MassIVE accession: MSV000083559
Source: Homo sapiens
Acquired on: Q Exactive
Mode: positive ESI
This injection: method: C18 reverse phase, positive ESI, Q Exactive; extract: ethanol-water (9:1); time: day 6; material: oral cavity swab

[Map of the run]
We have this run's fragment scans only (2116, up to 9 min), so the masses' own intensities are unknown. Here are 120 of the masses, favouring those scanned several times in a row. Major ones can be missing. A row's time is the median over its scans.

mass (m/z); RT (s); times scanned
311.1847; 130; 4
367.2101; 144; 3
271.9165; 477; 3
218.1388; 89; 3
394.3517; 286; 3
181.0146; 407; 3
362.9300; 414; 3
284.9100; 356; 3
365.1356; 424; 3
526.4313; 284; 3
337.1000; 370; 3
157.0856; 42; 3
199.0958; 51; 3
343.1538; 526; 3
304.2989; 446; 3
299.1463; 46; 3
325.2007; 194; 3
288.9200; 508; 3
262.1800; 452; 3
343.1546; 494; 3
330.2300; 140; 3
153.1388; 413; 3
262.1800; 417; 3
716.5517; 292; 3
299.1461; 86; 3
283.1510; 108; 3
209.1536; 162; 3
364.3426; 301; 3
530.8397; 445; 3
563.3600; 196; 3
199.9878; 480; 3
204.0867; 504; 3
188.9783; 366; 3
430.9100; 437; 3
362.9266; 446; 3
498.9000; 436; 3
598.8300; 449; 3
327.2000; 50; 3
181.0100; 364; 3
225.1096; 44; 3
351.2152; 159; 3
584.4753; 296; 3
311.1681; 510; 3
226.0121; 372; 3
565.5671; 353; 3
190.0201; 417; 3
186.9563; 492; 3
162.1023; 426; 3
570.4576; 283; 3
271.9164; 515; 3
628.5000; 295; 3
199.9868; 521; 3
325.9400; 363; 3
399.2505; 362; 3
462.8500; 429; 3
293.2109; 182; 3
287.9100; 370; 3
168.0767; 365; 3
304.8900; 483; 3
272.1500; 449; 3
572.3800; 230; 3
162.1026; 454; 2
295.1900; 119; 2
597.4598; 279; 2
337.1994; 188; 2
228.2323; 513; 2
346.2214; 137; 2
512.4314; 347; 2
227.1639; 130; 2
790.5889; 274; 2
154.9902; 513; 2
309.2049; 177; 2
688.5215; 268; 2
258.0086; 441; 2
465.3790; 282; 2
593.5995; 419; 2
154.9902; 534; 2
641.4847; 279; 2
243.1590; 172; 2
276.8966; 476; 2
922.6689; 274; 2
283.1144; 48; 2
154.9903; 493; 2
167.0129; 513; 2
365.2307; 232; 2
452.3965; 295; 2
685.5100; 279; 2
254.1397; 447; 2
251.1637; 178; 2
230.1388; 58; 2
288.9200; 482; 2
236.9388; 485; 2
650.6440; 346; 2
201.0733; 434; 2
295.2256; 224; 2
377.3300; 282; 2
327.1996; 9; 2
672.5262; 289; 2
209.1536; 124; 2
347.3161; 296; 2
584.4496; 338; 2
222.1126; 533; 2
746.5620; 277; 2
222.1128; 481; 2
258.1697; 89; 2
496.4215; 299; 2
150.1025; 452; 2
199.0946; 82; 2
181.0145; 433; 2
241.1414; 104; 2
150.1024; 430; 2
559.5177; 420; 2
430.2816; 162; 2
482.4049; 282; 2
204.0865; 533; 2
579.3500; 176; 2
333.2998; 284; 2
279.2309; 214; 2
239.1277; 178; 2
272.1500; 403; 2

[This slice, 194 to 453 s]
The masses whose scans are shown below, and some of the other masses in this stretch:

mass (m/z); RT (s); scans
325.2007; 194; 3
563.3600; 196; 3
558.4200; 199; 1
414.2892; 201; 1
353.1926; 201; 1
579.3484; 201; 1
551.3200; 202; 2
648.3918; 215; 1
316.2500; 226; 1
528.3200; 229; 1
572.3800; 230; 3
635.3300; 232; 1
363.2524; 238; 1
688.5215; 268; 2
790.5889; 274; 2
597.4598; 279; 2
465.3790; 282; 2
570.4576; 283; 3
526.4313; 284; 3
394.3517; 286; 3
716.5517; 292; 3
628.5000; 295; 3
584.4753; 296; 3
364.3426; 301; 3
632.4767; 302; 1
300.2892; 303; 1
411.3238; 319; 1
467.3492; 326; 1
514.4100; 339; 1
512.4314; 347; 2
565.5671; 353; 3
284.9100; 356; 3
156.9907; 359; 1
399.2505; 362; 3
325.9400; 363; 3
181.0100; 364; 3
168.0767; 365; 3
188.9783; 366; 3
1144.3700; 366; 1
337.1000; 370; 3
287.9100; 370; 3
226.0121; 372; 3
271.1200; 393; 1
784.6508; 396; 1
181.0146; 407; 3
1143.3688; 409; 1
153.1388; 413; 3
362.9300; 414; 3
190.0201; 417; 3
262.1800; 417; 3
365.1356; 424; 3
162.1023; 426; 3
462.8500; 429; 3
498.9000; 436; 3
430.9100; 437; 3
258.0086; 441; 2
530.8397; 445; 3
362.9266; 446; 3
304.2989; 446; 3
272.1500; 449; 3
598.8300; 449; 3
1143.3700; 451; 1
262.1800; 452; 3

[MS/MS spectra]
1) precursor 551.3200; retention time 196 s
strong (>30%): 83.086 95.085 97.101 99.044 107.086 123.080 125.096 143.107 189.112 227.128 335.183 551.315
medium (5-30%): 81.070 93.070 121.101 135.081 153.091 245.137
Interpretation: By mass alone: 143.107 C8H15O2+, 135.081 C9H11O+, 121.101 C9H13+, 107.086 C8H11+, 97.101 C7H13+, 95.085 C7H11+, 93.070 C7H9+, 83.086 C6H11+, 81.070 C6H9+. Tentative formulas, best first: C28H48NaO9+ 0.10. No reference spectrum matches.

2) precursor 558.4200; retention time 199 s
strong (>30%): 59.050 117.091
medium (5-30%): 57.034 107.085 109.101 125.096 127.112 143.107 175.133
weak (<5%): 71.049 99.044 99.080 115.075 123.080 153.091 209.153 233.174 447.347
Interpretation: Best structure, with high confidence: PPG (9), CC(O)COC(C)COC(C)COC(C)COC(C)COC(C)COC(C)COC(C)COC(C)CO (C27H56O10, [M+NH4]+). (p = 0.91). Class: Organooxygen compounds.
Annotated peaks: 57.034 = C3H5O+; 59.050 = C3H7O+; 71.049 = C4H7O+; 107.085 = C8H11+; 109.101 = C8H13+; 115.075 = C6H11O2+; 117.091 = C6H13O2+; 125.096 = C8H13O+; 127.112 = C8H15O+; 143.107 = C8H15O2+; 153.091 = C9H13O2+; 175.133 = C9H19O3+; 209.153 = C13H21O2+
Candidates for C27H56O10 [M+NH4]+, with the chance of each: PPG (9), CC(O)COC(C)COC(C)COC(C)COC(C)COC(C)COC(C)COC(C)COC(C)CO 91%; other 9%

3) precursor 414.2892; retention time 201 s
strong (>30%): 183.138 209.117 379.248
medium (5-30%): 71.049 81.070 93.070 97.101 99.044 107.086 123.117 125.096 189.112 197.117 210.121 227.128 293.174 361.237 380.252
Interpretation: By mass alone: 123.117 C9H15+, 107.086 C8H11+, 97.101 C7H13+, 93.070 C7H9+, 81.070 C6H9+, 71.049 C4H7O+. No confident formula. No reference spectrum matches.

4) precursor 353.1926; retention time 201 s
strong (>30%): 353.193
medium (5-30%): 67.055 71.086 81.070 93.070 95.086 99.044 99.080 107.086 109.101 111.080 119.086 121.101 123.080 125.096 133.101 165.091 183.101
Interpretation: Composition C17H30NaO6+; not identified further. Another ion of the same compound would help confirm this. (p = 0.93).
Annotated peaks: 67.055 = C5H7+; 71.086 = C5H11+; 81.070 = C6H9+; 93.070 = C7H9+; 95.086 = C7H11+; 99.044 = C5H7O2+; 99.080 = C6H11O+; 107.086 = C8H11+; 109.101 = C8H13+; 111.080 = C7H11O+; 119.086 = C9H11+; 121.101 = C9H13+; 125.096 = C8H13O+; 133.101 = C10H13+; 165.091 = C10H13O2+; 183.101 = C10H15O3+; 353.193 = C17H30NaO6+ (precursor)

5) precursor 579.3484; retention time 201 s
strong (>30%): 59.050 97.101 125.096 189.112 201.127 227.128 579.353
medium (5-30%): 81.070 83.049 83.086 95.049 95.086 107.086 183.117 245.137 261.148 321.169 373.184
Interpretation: Elutes with scan 2, and together they fit one molecule, C27H56O10, as [M+NH4]+ there and [M+K]+ here. Going by this scan only: By mass alone: 107.086 C8H11+, 97.101 C7H13+, 95.086 C7H11+, 83.086 C6H11+, 81.070 C6H9+, 59.050 C3H7O+. No confident formula. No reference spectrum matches.

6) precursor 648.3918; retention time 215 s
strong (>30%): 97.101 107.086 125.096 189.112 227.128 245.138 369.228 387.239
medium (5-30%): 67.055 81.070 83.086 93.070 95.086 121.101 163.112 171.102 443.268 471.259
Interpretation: Ion C32H58NO12+, likely [M+NH4]+ of C32H54O12; structure open. (p = 0.93).
Annotated peaks: 67.055 = C5H7+; 81.070 = C6H9+; 83.086 = C6H11+; 93.070 = C7H9+; 95.086 = C7H11+; 97.101 = C7H13+; 107.086 = C8H11+; 121.101 = C9H13+; 125.096 = C8H13O+; 163.112 = C11H15O+; 171.102 = C9H15O3+; 189.112 = C9H17O4+; 227.128 = C12H19O4+; 245.138 = C12H21O5+; 369.228 = C20H33O6+; 387.239 = C20H35O7+; 471.259 = C24H39O9+

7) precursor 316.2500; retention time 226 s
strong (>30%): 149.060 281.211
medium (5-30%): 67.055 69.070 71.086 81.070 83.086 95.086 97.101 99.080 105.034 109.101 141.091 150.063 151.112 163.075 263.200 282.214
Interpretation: Ion C17H34NO4+, likely [M+NH4]+ of C17H30O4; structure open. (p = 0.99).
Annotated peaks: 67.055 = C5H7+; 69.070 = C5H9+; 71.086 = C5H11+; 81.070 = C6H9+; 83.086 = C6H11+; 95.086 = C7H11+; 97.101 = C7H13+; 99.080 = C6H11O+; 105.034 = C7H5O+; 109.101 = C8H13+; 141.091 = C8H13O2+; 149.060 = C9H9O2+; 151.112 = C10H15O+; 163.075 = C10H11O2+; 263.200 = C17H27O2+ loss of 2 H2O + NH3; 281.211 = C17H29O3+ loss of H2O + NH3

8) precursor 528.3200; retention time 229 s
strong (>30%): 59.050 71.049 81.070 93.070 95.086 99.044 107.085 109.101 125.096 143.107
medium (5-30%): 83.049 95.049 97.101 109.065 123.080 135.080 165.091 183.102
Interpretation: By mass alone: 109.101 C8H13+, 107.085 C8H11+, 97.101 C7H13+, 95.086 C7H11+, 93.070 C7H9+, 83.049 C5H7O+, 81.070 C6H9+, 71.049 C4H7O+, 59.050 C3H7O+. Tentative formulas, best first: C24H50NO9S+ 0.13. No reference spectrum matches.

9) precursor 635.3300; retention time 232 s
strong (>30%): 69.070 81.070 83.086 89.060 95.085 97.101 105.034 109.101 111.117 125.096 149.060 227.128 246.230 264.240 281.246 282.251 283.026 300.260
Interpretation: By mass alone: 111.117 C8H15+, 109.101 C8H13+, 97.101 C7H13+, 95.085 C7H11+, 89.060 C4H9O2+, 83.086 C6H11+, 81.070 C6H9+, 69.070 C5H9+. No confident formula. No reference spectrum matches.

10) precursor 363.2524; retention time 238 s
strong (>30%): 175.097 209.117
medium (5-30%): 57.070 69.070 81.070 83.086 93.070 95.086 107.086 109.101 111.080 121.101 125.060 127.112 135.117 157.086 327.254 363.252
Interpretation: Composition C22H35O4+; not identified further. (p = 1.00).
Annotated peaks: 57.070 = C4H9+; 69.070 = C5H9+; 81.070 = C6H9+; 83.086 = C6H11+; 93.070 = C7H9+; 95.086 = C7H11+; 107.086 = C8H11+; 109.101 = C8H13+; 111.080 = C7H11O+; 121.101 = C9H13+; 125.060 = C7H9O2+; 127.112 = C8H15O+; 135.117 = C10H15+; 157.086 = C8H13O3+; 175.097 = C8H15O4+; 209.117 = C12H17O3+; 363.252 = C22H35O4+ (precursor)

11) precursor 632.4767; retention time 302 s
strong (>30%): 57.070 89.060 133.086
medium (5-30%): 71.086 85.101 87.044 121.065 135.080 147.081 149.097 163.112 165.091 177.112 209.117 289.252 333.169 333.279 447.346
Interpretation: Ion C34H66NO9+, likely [M+NH4]+ of C34H62O9; structure open. (p = 0.98).
Annotated peaks: 57.070 = C4H9+; 71.086 = C5H11+; 85.101 = C6H13+; 87.044 = C4H7O2+; 121.065 = C8H9O+; 135.080 = C9H11O+; 147.081 = C10H11O+; 149.097 = C10H13O+; 163.112 = C11H15O+; 165.091 = C10H13O2+; 209.117 = C12H17O3+; 289.252 = C20H33O+; 333.169 = C19H25O5+; 333.279 = C22H37O2+

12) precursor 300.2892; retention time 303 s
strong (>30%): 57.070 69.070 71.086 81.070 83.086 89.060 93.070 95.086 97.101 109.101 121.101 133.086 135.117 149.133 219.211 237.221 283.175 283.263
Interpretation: Likely the lipid FA 16:1 ethyl ester (C18H34O2, [M+NH4]+). (p = 0.72).
Annotated peaks: 57.070 = C4H9+; 69.070 = C5H9+; 71.086 = C5H11+; 81.070 = C6H9+; 83.086 = C6H11+; 93.070 = C7H9+; 95.086 = C7H11+; 97.101 = C7H13+; 109.101 = C8H13+; 121.101 = C9H13+; 135.117 = C10H15+; 149.133 = C11H17+; 219.211 = C16H27+; 237.221 = C16H29O+; 283.263 = C18H35O2+ loss of NH3

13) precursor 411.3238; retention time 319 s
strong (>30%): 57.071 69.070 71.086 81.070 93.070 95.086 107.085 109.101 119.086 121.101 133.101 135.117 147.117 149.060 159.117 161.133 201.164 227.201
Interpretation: Composition C28H43O2+; not identified further. (p = 1.00).
Annotated peaks: 57.071 = C4H9+; 69.070 = C5H9+; 71.086 = C5H11+; 81.070 = C6H9+; 93.070 = C7H9+; 95.086 = C7H11+; 107.085 = C8H11+; 109.101 = C8H13+; 119.086 = C9H11+; 121.101 = C9H13+; 133.101 = C10H13+; 135.117 = C10H15+; 147.117 = C11H15+; 149.060 = C9H9O2+; 159.117 = C12H15+; 161.133 = C12H17+; 201.164 = C15H21+; 227.201 = C14H27O2+

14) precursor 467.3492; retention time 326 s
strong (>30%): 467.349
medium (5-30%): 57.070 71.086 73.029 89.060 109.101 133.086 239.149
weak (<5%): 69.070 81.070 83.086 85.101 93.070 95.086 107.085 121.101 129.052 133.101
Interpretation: Composition C29H48NaO3+; not identified further. Another ion of the same compound would help confirm this. (p = 0.91).
Annotated peaks: 57.070 = C4H9+; 69.070 = C5H9+; 71.086 = C5H11+; 73.029 = C3H5O2+; 81.070 = C6H9+; 83.086 = C6H11+; 85.101 = C6H13+; 93.070 = C7H9+; 95.086 = C7H11+; 107.085 = C8H11+; 109.101 = C8H13+; 121.101 = C9H13+; 129.052 = C4H10NaO3+; 133.101 = C10H13+; 467.349 = C29H48NaO3+ (precursor)

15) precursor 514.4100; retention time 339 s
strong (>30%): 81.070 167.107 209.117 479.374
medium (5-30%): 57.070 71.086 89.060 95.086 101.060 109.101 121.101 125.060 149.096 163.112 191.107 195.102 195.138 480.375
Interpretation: Ion C29H56NO6+, likely [M+NH4]+ of C29H52O6; structure open. (p = 0.96).
Annotated peaks: 57.070 = C4H9+; 71.086 = C5H11+; 81.070 = C6H9+; 95.086 = C7H11+; 101.060 = C5H9O2+; 109.101 = C8H13+; 121.101 = C9H13+; 125.060 = C7H9O2+; 149.096 = C10H13O+; 163.112 = C11H15O+; 167.107 = C10H15O2+; 191.107 = C12H15O2+; 195.102 = C11H15O3+; 195.138 = C12H19O2+; 209.117 = C12H17O3+; 479.374 = C29H51O5+ loss of H2O + NH3

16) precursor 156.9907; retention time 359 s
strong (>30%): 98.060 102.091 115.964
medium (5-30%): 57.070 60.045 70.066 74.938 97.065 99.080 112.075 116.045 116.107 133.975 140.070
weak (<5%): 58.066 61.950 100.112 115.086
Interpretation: No confident formula. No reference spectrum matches.

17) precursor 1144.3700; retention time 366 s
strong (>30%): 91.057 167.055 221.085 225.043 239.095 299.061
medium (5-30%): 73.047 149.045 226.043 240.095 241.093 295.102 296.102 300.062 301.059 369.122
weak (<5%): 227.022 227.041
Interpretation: Reads as siloxane background ion. (p = 0.95)

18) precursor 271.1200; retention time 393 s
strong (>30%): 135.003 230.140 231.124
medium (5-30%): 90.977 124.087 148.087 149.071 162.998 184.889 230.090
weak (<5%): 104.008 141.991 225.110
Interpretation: By mass alone: 148.087 C8H10N3+, 124.087 C6H10N3+. No confident formula. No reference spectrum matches.

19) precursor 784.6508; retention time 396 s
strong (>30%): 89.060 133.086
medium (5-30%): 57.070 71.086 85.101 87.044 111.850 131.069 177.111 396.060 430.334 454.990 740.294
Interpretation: Ion C42H90NO11+, likely [M+NH4]+ of C42H86O11; structure open. (p = 0.89).
Annotated peaks: 57.070 = C4H9+; 71.086 = C5H11+; 85.101 = C6H13+; 87.044 = C4H7O2+; 430.334 = C27H44NO3+
Candidates for C42H86O11 [M+NH4]+, with the chance of each: CCCCCCCCCCCCCCCCCCCCCCOCCOCCOCCOCCOCCOCCOCCOCCOCCOCCO 43%; CCCCCCCCCCCCCCCCCCCCOCC(C)OCC(C)OCCOCCOCCOCCOCCOCCOCCOCCO (in silico) 3%; other 54%

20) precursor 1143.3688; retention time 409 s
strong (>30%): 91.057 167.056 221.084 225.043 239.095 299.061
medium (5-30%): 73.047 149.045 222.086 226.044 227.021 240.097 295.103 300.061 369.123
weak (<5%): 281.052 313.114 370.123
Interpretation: Reads as siloxane background ion. (p = 0.95)

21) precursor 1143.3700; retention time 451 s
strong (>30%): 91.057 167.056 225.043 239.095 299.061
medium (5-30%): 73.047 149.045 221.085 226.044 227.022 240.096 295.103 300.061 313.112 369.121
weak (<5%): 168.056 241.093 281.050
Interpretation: Reads as siloxane background ion. (p = 0.95)

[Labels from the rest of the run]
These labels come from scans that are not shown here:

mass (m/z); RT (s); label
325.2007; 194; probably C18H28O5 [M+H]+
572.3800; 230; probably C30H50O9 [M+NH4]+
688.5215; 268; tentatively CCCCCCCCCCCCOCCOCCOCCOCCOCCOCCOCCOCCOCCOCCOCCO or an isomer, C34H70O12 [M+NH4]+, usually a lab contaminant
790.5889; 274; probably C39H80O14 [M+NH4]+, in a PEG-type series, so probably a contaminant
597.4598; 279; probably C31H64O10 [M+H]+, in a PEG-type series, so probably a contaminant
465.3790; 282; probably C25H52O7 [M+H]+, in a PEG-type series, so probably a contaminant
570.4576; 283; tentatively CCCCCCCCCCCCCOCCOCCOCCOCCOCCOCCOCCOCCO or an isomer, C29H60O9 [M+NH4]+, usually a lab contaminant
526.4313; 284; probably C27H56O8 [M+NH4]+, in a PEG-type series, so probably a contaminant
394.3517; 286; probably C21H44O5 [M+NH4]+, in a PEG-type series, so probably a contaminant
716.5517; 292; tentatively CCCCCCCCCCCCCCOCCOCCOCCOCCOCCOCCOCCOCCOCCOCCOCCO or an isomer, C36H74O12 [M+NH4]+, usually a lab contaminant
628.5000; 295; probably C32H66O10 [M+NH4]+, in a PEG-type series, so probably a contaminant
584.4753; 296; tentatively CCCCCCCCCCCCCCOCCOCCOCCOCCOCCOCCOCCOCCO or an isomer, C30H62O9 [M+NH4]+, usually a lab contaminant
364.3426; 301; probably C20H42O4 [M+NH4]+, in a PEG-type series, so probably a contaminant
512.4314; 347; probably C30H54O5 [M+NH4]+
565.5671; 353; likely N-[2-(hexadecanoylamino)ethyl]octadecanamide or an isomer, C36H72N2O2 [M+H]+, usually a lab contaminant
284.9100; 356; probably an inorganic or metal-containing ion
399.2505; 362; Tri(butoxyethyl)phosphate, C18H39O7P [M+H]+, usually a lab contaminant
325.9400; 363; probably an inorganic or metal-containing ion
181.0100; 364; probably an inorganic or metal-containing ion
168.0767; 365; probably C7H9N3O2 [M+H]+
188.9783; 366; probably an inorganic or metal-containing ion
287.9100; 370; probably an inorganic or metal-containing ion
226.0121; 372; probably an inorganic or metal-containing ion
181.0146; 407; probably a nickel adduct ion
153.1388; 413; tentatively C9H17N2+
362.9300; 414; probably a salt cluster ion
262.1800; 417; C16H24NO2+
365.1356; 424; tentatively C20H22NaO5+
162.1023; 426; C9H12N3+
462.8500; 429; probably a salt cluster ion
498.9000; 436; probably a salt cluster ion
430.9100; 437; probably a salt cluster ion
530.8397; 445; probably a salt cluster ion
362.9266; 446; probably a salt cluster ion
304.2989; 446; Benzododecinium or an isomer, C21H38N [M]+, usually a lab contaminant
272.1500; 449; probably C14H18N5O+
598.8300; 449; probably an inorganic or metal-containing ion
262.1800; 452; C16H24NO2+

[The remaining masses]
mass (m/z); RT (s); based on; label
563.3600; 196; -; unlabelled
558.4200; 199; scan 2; PPG (9), C27H56O10 [M+NH4]+, usually a lab contaminant
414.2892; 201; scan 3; unlabelled
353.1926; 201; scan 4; probably C17H30NaO6+
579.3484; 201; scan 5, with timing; probably [M+K]+ of the molecule that gives 558.4200 (PPG (9)), usually a lab contaminant
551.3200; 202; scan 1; unlabelled
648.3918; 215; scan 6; probably C32H54O12 [M+NH4]+
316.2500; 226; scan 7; probably C17H30O4 [M+NH4]+
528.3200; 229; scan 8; unlabelled
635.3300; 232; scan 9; unlabelled
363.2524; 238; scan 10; C22H35O4+
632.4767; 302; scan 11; probably C34H62O9 [M+NH4]+
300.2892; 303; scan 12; likely FA 16:1 ethyl ester, C18H34O2 [M+NH4]+
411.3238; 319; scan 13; C28H43O2+
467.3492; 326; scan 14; probably C29H48NaO3+
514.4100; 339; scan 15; probably C29H52O6 [M+NH4]+
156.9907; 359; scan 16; unlabelled
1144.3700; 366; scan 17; probably a siloxane background ion
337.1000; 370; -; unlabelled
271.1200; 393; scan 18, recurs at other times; unlabelled (perhaps background, or a peak's tail)
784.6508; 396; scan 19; probably C42H86O11 [M+NH4]+
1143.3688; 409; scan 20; probably a siloxane background ion
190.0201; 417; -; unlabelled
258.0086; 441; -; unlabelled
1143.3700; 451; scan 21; probably a siloxane background ion

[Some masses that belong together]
- At 199 s, 2 masses probably come from one molecule, PPG (9) (C27H56O10), usually a lab contaminant: 558.4200 [M+NH4]+ and 579.3484 [M+K]+.